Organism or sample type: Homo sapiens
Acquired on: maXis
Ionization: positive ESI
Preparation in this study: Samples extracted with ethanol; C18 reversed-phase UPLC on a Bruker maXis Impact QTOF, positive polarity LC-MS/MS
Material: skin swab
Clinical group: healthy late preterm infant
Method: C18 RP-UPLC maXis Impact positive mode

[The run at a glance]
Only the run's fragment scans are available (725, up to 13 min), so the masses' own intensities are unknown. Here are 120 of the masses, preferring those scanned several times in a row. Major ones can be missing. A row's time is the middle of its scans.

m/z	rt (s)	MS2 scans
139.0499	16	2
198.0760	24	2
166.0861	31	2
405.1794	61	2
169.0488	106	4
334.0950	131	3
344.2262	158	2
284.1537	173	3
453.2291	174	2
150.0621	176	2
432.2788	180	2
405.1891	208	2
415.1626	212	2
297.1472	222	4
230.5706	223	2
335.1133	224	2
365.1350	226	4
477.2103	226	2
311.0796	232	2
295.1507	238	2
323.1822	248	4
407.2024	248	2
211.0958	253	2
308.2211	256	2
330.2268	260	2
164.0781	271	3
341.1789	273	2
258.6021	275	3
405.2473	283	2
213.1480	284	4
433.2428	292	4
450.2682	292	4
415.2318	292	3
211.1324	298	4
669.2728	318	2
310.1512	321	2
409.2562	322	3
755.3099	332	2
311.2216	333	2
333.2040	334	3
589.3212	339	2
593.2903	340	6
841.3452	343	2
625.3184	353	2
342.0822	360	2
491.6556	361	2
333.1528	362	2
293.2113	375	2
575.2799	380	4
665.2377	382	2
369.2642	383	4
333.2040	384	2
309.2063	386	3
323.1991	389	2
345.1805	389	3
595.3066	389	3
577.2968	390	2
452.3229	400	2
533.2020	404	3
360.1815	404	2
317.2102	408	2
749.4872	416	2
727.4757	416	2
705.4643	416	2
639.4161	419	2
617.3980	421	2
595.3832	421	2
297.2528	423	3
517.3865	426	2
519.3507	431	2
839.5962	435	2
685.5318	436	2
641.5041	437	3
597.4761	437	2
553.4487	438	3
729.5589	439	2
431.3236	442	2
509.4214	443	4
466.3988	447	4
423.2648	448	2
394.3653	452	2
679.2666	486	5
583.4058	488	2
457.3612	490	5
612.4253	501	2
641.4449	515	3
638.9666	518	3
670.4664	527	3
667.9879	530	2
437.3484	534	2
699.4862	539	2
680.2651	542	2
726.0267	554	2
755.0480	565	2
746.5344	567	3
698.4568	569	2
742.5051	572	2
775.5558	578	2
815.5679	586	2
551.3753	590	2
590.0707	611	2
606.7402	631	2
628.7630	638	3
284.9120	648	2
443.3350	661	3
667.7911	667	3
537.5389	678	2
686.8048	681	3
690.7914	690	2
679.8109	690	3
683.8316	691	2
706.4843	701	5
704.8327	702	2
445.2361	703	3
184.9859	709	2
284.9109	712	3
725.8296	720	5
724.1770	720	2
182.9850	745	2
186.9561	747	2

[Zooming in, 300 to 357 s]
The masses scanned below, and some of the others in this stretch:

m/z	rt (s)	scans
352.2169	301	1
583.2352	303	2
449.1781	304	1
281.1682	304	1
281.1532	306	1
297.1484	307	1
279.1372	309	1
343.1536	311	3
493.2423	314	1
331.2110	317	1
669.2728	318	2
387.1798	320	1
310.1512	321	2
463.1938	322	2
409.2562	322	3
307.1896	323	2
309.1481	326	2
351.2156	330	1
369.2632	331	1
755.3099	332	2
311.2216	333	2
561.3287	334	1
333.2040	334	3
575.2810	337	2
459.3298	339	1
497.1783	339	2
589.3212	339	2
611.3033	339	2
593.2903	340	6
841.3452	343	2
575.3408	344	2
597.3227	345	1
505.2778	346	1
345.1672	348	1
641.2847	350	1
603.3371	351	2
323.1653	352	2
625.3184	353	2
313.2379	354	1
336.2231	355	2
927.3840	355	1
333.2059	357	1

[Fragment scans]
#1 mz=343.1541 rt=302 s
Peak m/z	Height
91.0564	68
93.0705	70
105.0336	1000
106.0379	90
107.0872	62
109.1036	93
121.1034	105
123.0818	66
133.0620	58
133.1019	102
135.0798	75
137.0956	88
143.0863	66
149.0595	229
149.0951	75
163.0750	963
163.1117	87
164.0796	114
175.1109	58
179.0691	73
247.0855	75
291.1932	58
Likely Di(propylene glycol) dibenzoate, CC(COCC(C)OC(=O)c1ccccc1)OC(=O)c1ccccc1 or a close isomer (C20H22O5, [M+H]+). Confidence 0.73.
Candidates for C20H22O5 [M+H]+, with the chance of each: Di(propylene glycol) dibenzoate, CC(COCC(C)OC(=O)c1ccccc1)OC(=O)c1ccccc1: 35%; 2-(2-benzoyloxypropoxy)propyl benzoate, CC(COC(=O)c1ccccc1)OCC(C)OC(=O)c1ccccc1: 19%; 3-(3-benzoyloxypropoxy)propyl benzoate, O=C(OCCCOCCCOC(=O)c1ccccc1)c1ccccc1: 16%; 2-(1-benzoyloxypropan-2-yloxy)propyl benzoate, CC(COC(=O)c1ccccc1)OC(C)COC(=O)c1ccccc1: 3%; something else: 27%
Fragment ions: m/z 93.0705 C7H9+; m/z 105.0336 C7H5O+; m/z 107.0872 C8H11+; m/z 123.0818 C8H11O+; m/z 133.1019 C10H13+; m/z 135.0798 C9H11O+; m/z 137.0956 C9H13O+; m/z 143.0863 C11H11+; m/z 149.0595 C9H9O2+; m/z 149.0951 C10H13O+; m/z 163.0750 C10H11O2+; m/z 163.1117 C11H15O+; m/z 175.1109 C12H15O+; m/z 179.0691 C10H11O3+

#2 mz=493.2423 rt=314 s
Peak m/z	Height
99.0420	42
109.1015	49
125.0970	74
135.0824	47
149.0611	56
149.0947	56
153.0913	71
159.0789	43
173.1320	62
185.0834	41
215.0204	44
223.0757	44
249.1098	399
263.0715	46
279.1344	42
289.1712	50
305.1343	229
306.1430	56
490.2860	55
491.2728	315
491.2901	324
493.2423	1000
Tentative composition C24H38NaO9+. A better scan would help confirm this. Confidence 0.70.
Fragment ions: m/z 99.0420 C3H8NaO2+; m/z 109.1015 C8H13+; m/z 125.0970 C8H13O+; m/z 135.0824 C9H11O+; m/z 149.0611 C9H9O2+; m/z 153.0913 C9H13O2+; m/z 185.0834 C9H13O4+; m/z 215.0204 C8H7O7+; m/z 305.1343 C15H22NaO5+; m/z 493.2423 C24H38NaO9+ precursor

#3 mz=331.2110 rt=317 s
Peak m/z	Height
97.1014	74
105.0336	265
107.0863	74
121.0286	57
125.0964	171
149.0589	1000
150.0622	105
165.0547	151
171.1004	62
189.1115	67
Tentative composition C13H27N6O4+. This spectrum alone may not be enough to confirm it. Confidence 0.55.
Fragment ions: m/z 97.1014 C7H13+; m/z 105.0336 C7H5O+; m/z 107.0863 C8H11+; m/z 121.0286 C7H5O2+; m/z 125.0964 C8H13O+; m/z 165.0547 C9H9O3+

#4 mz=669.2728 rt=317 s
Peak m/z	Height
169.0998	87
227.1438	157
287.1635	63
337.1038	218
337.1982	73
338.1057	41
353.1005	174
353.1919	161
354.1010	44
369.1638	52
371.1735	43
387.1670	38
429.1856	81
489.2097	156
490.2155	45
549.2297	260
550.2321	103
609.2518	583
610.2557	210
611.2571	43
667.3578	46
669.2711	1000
Tentative composition C30H46NaO15+. Confidence 0.69.
Fragment ions: m/z 227.1438 C16H19O+; m/z 369.1638 C20H26NaO5+; m/z 371.1735 C18H27O8+; m/z 429.1856 C22H30NaO7+; m/z 489.2097 C24H34NaO9+; m/z 609.2518 C28H42NaO13+ (C2H4O2 lost); m/z 669.2711 C30H46NaO15+ precursor

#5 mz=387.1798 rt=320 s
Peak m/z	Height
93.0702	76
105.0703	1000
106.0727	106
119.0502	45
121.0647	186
Tentatively Cc1ccc(C2OC3COC(c4ccc(C)cc4)OC3C(C(O)CO)O2)cc1 (C22H26O6, [M+H]+). Confidence 0.51.
Candidates for C22H26O6 [M+H]+, with the chance of each: Cc1ccc(C2OC3COC(c4ccc(C)cc4)OC3C(C(O)CO)O2)cc1: 51%; Cc1ccc(C2OCC(C3OC(c4ccc(C)cc4)OC3C(O)CO)O2)cc1: 5%; Cc1ccc(C2OCC(C(O)C(O)C3COC(c4ccc(C)cc4)O3)O2)cc1: 4%; something else: 40%
Fragment ions: m/z 93.0702 C7H9+; m/z 105.0703 C8H9+; m/z 119.0502 C8H7O+; m/z 121.0647 C8H9O+

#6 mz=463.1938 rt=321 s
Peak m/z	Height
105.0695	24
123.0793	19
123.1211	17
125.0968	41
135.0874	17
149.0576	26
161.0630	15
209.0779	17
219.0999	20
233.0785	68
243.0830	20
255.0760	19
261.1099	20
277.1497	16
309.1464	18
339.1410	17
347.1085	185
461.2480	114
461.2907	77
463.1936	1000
Tentative composition C22H32NaO9+. A better scan would help confirm this. Confidence 0.79.
Fragment ions: m/z 125.0968 C8H13O+; m/z 149.0576 C7H10NaO2+; m/z 209.0779 C9H14NaO4+; m/z 347.1085 C16H20NaO7+; m/z 463.1936 C22H32NaO9+ precursor

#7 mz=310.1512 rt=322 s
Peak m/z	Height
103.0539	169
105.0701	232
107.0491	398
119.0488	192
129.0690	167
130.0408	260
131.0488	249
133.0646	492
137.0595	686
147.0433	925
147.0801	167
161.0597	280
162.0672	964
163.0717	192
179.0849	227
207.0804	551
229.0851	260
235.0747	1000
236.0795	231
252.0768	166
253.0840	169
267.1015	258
Tentative composition C20H21O3+. The selected precursor is its M+1 isotope peak. Confidence 0.69.

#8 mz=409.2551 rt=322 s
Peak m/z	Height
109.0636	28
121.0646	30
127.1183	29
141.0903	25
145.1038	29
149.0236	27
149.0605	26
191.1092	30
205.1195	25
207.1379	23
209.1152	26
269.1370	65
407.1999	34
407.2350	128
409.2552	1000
Tentative composition C23H37O6+. A better scan would help confirm this. Confidence 0.73.
Fragment ions: m/z 109.0636 C7H9O+; m/z 121.0646 C8H9O+; m/z 141.0903 C8H13O2+; m/z 149.0236 C8H5O3+; m/z 149.0605 C9H9O2+; m/z 191.1092 C12H15O2+; m/z 207.1379 C13H19O2+; m/z 209.1152 C12H17O3+; m/z 269.1370 C14H21O5+; m/z 409.2552 C23H37O6+ precursor

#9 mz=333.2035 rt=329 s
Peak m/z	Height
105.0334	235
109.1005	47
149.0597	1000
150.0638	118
Tentative composition C20H29O4+. A better scan would help confirm this. Confidence 0.81.
Fragment ions: m/z 105.0334 C7H5O+; m/z 109.1005 C8H13+; m/z 149.0597 C9H9O2+

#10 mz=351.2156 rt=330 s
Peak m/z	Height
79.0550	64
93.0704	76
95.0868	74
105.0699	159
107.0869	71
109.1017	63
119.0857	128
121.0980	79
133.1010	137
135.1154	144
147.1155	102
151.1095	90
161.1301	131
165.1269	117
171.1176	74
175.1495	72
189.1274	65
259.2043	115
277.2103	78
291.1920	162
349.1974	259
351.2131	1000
C20H31O5+; most likely C20H30O5 as [M+H]+. No structure assigned. Confidence 0.74.
Fragment ions: m/z 79.0550 C6H7+; m/z 93.0704 C7H9+; m/z 95.0868 C7H11+; m/z 105.0699 C8H9+; m/z 107.0869 C8H11+; m/z 109.1017 C8H13+; m/z 119.0857 C9H11+; m/z 133.1010 C10H13+; m/z 135.1154 C10H15+; m/z 147.1155 C11H15+; m/z 165.1269 C11H17O+; m/z 171.1176 C13H15+; m/z 175.1495 C13H19+; m/z 189.1274 C13H17O+; m/z 259.2043 C18H27O+ (C2H4O4 lost); m/z 351.2131 C20H31O5+ precursor

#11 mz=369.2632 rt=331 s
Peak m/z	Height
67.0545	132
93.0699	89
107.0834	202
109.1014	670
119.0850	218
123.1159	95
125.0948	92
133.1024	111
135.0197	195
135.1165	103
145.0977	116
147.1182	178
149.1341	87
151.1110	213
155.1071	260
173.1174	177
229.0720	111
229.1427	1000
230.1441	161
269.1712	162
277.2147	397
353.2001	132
C21H37O5+; most likely C21H36O5 as [M+H]+. No structure assigned. Confidence 0.75.
Fragment ions: m/z 67.0545 C5H7+; m/z 93.0699 C7H9+; m/z 109.1014 C8H13+; m/z 119.0850 C9H11+; m/z 123.1159 C9H15+; m/z 125.0948 C8H13O+; m/z 133.1024 C10H13+; m/z 135.1165 C10H15+; m/z 147.1182 C11H15+; m/z 149.1341 C11H17+; m/z 151.1110 C10H15O+; m/z 155.1071 C9H15O2+; m/z 173.1174 C9H17O3+; m/z 229.1427 C12H21O4+; m/z 277.2147 C18H29O2+ (C3H8O3 lost)

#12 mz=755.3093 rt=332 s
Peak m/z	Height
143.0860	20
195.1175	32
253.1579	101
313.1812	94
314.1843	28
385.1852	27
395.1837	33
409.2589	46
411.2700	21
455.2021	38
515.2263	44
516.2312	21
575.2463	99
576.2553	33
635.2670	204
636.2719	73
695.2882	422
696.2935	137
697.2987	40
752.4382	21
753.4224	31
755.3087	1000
Tentative composition C34H52NaO17+. Confidence 0.67.
Fragment ions: m/z 143.0860 C11H11+; m/z 195.1175 C15H15+; m/z 455.2021 C24H32NaO7+; m/z 575.2463 C28H40NaO11+; m/z 695.2882 C32H48NaO15+ (C2H4O2 lost); m/z 755.3087 C34H52NaO17+ precursor

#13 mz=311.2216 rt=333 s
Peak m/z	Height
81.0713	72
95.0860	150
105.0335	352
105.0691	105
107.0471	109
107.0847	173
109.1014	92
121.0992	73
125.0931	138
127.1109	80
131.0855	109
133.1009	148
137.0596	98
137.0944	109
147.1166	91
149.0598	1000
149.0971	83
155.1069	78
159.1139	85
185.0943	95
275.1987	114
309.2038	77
Tentative composition C18H31O4+. Confidence 0.67.
Fragment ions: m/z 81.0713 C6H9+; m/z 95.0860 C7H11+; m/z 105.0335 C7H5O+; m/z 105.0691 C8H9+; m/z 107.0847 C8H11+; m/z 109.1014 C8H13+; m/z 127.1109 C8H15O+; m/z 131.0855 C10H11+; m/z 133.1009 C10H13+; m/z 137.0596 C8H9O2+; m/z 147.1166 C11H15+; m/z 149.0598 C9H9O2+; m/z 149.0971 C10H13O+; m/z 155.1069 C9H15O2+; m/z 275.1987 C18H27O2+ (2 H2O lost)

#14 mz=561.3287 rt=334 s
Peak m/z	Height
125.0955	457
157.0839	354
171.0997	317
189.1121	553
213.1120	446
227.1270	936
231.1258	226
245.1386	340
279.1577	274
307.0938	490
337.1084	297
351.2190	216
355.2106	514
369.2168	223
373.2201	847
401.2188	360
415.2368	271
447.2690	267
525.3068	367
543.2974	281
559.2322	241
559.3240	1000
Tentative composition C28H49O11+. A better scan would help confirm this. Confidence 0.82.
Fragment ions: m/z 125.0955 C8H13O+; m/z 189.1121 C9H17O4+; m/z 213.1120 C11H17O4+; m/z 227.1270 C12H19O4+; m/z 231.1258 C11H19O5+; m/z 245.1386 C12H21O5+; m/z 279.1577 C16H23O4+; m/z 307.0938 C19H15O4+; m/z 351.2190 C20H31O5+; m/z 355.2106 C19H31O6+; m/z 369.2168 C16H33O9+; m/z 373.2201 C19H33O7+; m/z 401.2188 C20H33O8+; m/z 415.2368 C21H35O8+; m/z 525.3068 C28H45O9+ (2 H2O lost)

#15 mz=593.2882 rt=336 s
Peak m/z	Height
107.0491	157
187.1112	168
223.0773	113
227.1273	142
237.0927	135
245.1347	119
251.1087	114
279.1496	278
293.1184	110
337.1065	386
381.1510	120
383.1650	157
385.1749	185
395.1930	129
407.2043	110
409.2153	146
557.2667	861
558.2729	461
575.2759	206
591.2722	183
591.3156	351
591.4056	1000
Tentative composition C29H46NaO11+. Another ion of the same compound would help confirm this.

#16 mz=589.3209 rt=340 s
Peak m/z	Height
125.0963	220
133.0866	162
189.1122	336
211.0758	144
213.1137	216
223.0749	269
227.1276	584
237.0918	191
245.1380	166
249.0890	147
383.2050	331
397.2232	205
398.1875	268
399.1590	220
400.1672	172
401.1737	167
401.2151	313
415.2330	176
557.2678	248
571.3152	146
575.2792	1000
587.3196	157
Composition C29H49O12+; not identified further. Confidence 0.93. Likely class: Glycerolipids. A better scan would help confirm this.
Fragment ions: m/z 125.0963 C8H13O+; m/z 133.0866 C6H13O3+; m/z 189.1122 C9H17O4+; m/z 211.0758 C14H11O2+; m/z 213.1137 C11H17O4+; m/z 223.0749 C15H11O2+; m/z 227.1276 C12H19O4+; m/z 237.0918 C16H13O2+; m/z 245.1380 C12H21O5+; m/z 249.0890 C17H13O2+; m/z 383.2050 C20H31O7+; m/z 397.2232 C21H33O7+; m/z 401.2151 C20H33O8+; m/z 415.2330 C21H35O8+; m/z 571.3152 C29H47O11+ (H2O lost)

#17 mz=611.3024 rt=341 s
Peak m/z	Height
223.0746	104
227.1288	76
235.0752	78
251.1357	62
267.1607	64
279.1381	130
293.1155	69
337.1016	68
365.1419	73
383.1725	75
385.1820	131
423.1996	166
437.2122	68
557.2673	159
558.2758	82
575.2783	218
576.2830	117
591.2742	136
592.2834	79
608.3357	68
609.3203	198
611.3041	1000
Tentative composition C29H48NaO12+.
Fragment ions: m/z 227.1288 C12H19O4+; m/z 267.1607 C15H23O4+; m/z 437.2122 C21H34NaO8+; m/z 611.3041 C29H48NaO12+ precursor

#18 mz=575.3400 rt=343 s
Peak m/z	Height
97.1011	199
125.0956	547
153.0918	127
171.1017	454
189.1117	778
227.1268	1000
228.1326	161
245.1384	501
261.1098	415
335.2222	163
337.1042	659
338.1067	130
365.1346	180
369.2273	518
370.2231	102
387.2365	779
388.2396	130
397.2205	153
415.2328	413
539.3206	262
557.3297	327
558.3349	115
Tentative composition C29H51O11+.
Fragment ions: m/z 97.1011 C7H13+; m/z 125.0956 C8H13O+; m/z 153.0918 C9H13O2+; m/z 171.1017 C9H15O3+; m/z 189.1117 C9H17O4+; m/z 227.1268 C12H19O4+; m/z 245.1384 C12H21O5+; m/z 261.1098 C15H17O4+; m/z 335.2222 C20H31O4+; m/z 369.2273 C20H33O6+; m/z 387.2365 C20H35O7+; m/z 397.2205 C21H33O7+; m/z 415.2328 C21H35O8+; m/z 539.3206 C29H47O9+ (2 H2O lost); m/z 557.3297 C29H49O10+ (H2O lost)

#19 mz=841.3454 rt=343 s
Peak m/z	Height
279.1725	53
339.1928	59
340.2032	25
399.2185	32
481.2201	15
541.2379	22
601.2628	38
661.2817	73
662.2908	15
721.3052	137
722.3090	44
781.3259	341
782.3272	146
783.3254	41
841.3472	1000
Mass differences fit C2H4O2 to 781.3259, C6H12O6 to 661.2817. No formula scored well. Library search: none.

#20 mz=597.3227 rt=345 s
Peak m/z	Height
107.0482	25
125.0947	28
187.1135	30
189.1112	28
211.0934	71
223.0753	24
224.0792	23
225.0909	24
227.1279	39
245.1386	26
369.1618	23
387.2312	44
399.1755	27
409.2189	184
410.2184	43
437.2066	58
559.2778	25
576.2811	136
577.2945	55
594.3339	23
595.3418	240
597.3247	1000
Composition C29H50NaO11+; not identified further. Confidence 0.95. Likely class: Glycerolipids. A better scan would help confirm this.
Fragment ions: m/z 187.1135 C13H15O+; m/z 189.1112 C9H17O4+; m/z 211.0934 C9H16NaO4+; m/z 437.2066 C19H33O11+; m/z 597.3247 C29H50NaO11+ precursor

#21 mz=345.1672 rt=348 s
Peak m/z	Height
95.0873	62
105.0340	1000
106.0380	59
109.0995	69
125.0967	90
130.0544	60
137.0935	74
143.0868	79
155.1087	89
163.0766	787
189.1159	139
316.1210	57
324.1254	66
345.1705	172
Tentative composition C20H25O5+. This spectrum alone may not be enough to confirm it. Confidence 0.61.
Fragment ions: m/z 95.0873 C7H11+; m/z 105.0340 C7H5O+; m/z 109.0995 C8H13+; m/z 125.0967 C8H13O+; m/z 143.0868 C11H11+; m/z 155.1087 C9H15O2+; m/z 163.0766 C10H11O2+; m/z 345.1705 C20H25O5+ precursor

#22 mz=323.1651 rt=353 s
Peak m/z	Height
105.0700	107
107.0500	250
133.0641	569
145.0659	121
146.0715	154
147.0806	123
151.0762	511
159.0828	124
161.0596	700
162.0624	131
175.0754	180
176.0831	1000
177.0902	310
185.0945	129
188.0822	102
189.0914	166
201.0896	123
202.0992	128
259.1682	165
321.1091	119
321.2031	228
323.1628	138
Composition C21H23O3+; not identified further. A better scan would help confirm this. Confidence 0.90.
Fragment ions: m/z 105.0700 C8H9+; m/z 107.0500 C7H7O+; m/z 133.0641 C9H9O+; m/z 145.0659 C10H9O+; m/z 147.0806 C10H11O+; m/z 151.0762 C9H11O2+; m/z 161.0596 C10H9O2+; m/z 175.0754 C11H11O2+; m/z 177.0902 C11H13O2+; m/z 185.0945 C13H13O+; m/z 189.0914 C12H13O2+; m/z 201.0896 C13H13O2+; m/z 323.1628 C21H23O3+ precursor

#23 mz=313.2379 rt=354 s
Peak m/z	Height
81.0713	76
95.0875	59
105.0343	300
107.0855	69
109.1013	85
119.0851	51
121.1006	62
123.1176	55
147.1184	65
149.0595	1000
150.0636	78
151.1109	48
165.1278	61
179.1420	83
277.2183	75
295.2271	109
Composition C18H33O4+; not identified further. A better scan would help confirm this. Confidence 0.96.
Fragment ions: m/z 81.0713 C6H9+; m/z 95.0875 C7H11+; m/z 105.0343 C7H5O+; m/z 107.0855 C8H11+; m/z 109.1013 C8H13+; m/z 119.0851 C9H11+; m/z 121.1006 C9H13+; m/z 123.1176 C9H15+; m/z 147.1184 C11H15+; m/z 149.0595 C9H9O2+; m/z 151.1109 C10H15O+; m/z 165.1278 C11H17O+; m/z 179.1420 C12H19O+; m/z 277.2183 C18H29O2+ (2 H2O lost); m/z 295.2271 C18H31O3+ (H2O lost)

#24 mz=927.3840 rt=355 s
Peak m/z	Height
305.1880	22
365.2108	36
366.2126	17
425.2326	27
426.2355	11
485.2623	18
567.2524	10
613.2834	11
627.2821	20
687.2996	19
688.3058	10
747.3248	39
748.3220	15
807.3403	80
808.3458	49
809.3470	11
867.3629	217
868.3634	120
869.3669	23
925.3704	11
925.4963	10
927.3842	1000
Mass differences fit C2H4O2 to 867.3629, C6H12O6 to 747.3248. No formula scored well. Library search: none.

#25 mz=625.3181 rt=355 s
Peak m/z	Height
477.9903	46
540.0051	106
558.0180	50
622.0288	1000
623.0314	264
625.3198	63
Tentative composition C30H50NaO12+. A better scan would help confirm this. Much of the strong signal is not assigned to this ion.

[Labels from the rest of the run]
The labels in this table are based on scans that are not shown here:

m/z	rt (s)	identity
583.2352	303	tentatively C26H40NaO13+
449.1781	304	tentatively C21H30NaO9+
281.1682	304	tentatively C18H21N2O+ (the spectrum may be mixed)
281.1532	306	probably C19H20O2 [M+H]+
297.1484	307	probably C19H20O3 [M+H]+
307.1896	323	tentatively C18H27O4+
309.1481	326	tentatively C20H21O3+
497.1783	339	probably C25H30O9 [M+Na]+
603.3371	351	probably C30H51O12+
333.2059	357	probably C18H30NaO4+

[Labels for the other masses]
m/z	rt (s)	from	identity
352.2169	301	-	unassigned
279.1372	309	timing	probably [M+H-H2O]+ of the molecule that gives 297.1484 (C19H20O3)
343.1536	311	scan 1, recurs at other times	likely Di(propylene glycol) dibenzoate or an isomer, C20H22O5 [M+H]+, usually a lab contaminant (perhaps background, or a peak's tail)
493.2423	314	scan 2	tentatively C24H38NaO9+
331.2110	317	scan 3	tentatively C13H27N6O4+
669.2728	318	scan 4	tentatively C30H46NaO15+
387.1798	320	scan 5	tentatively Cc1ccc(C2OC3COC(c4ccc(C)cc4)OC3C(C(O)CO)O2)cc1, C22H26O6 [M+H]+
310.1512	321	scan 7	perhaps an isotope peak of C20H21O3+
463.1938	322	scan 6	tentatively C22H32NaO9+
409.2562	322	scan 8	tentatively C23H37O6+
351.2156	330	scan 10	probably C20H30O5 [M+H]+
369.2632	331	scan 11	probably C21H36O5 [M+H]+
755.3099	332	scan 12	tentatively C34H52NaO17+
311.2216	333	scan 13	tentatively C18H31O4+
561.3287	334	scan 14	tentatively C28H49O11+
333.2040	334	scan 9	tentatively C20H29O4+
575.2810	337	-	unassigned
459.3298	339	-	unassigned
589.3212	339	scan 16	probably C29H49O12+
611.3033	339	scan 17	tentatively C29H48NaO12+
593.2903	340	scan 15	tentatively C29H46NaO11+
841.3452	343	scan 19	unassigned
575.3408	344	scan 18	tentatively C29H51O11+
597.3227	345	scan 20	probably C29H50NaO11+
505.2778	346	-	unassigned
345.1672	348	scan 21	tentatively C20H25O5+
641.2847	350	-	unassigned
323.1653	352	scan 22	probably C21H23O3+
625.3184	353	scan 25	tentatively C30H50NaO12+ (the spectrum may be mixed)
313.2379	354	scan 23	probably C18H33O4+
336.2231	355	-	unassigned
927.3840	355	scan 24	unassigned

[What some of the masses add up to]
- At 307 s, 2 masses probably come from one molecule, C19H20O3: 297.1484 [M+H]+ and 279.1372 [M+H-H2O]+.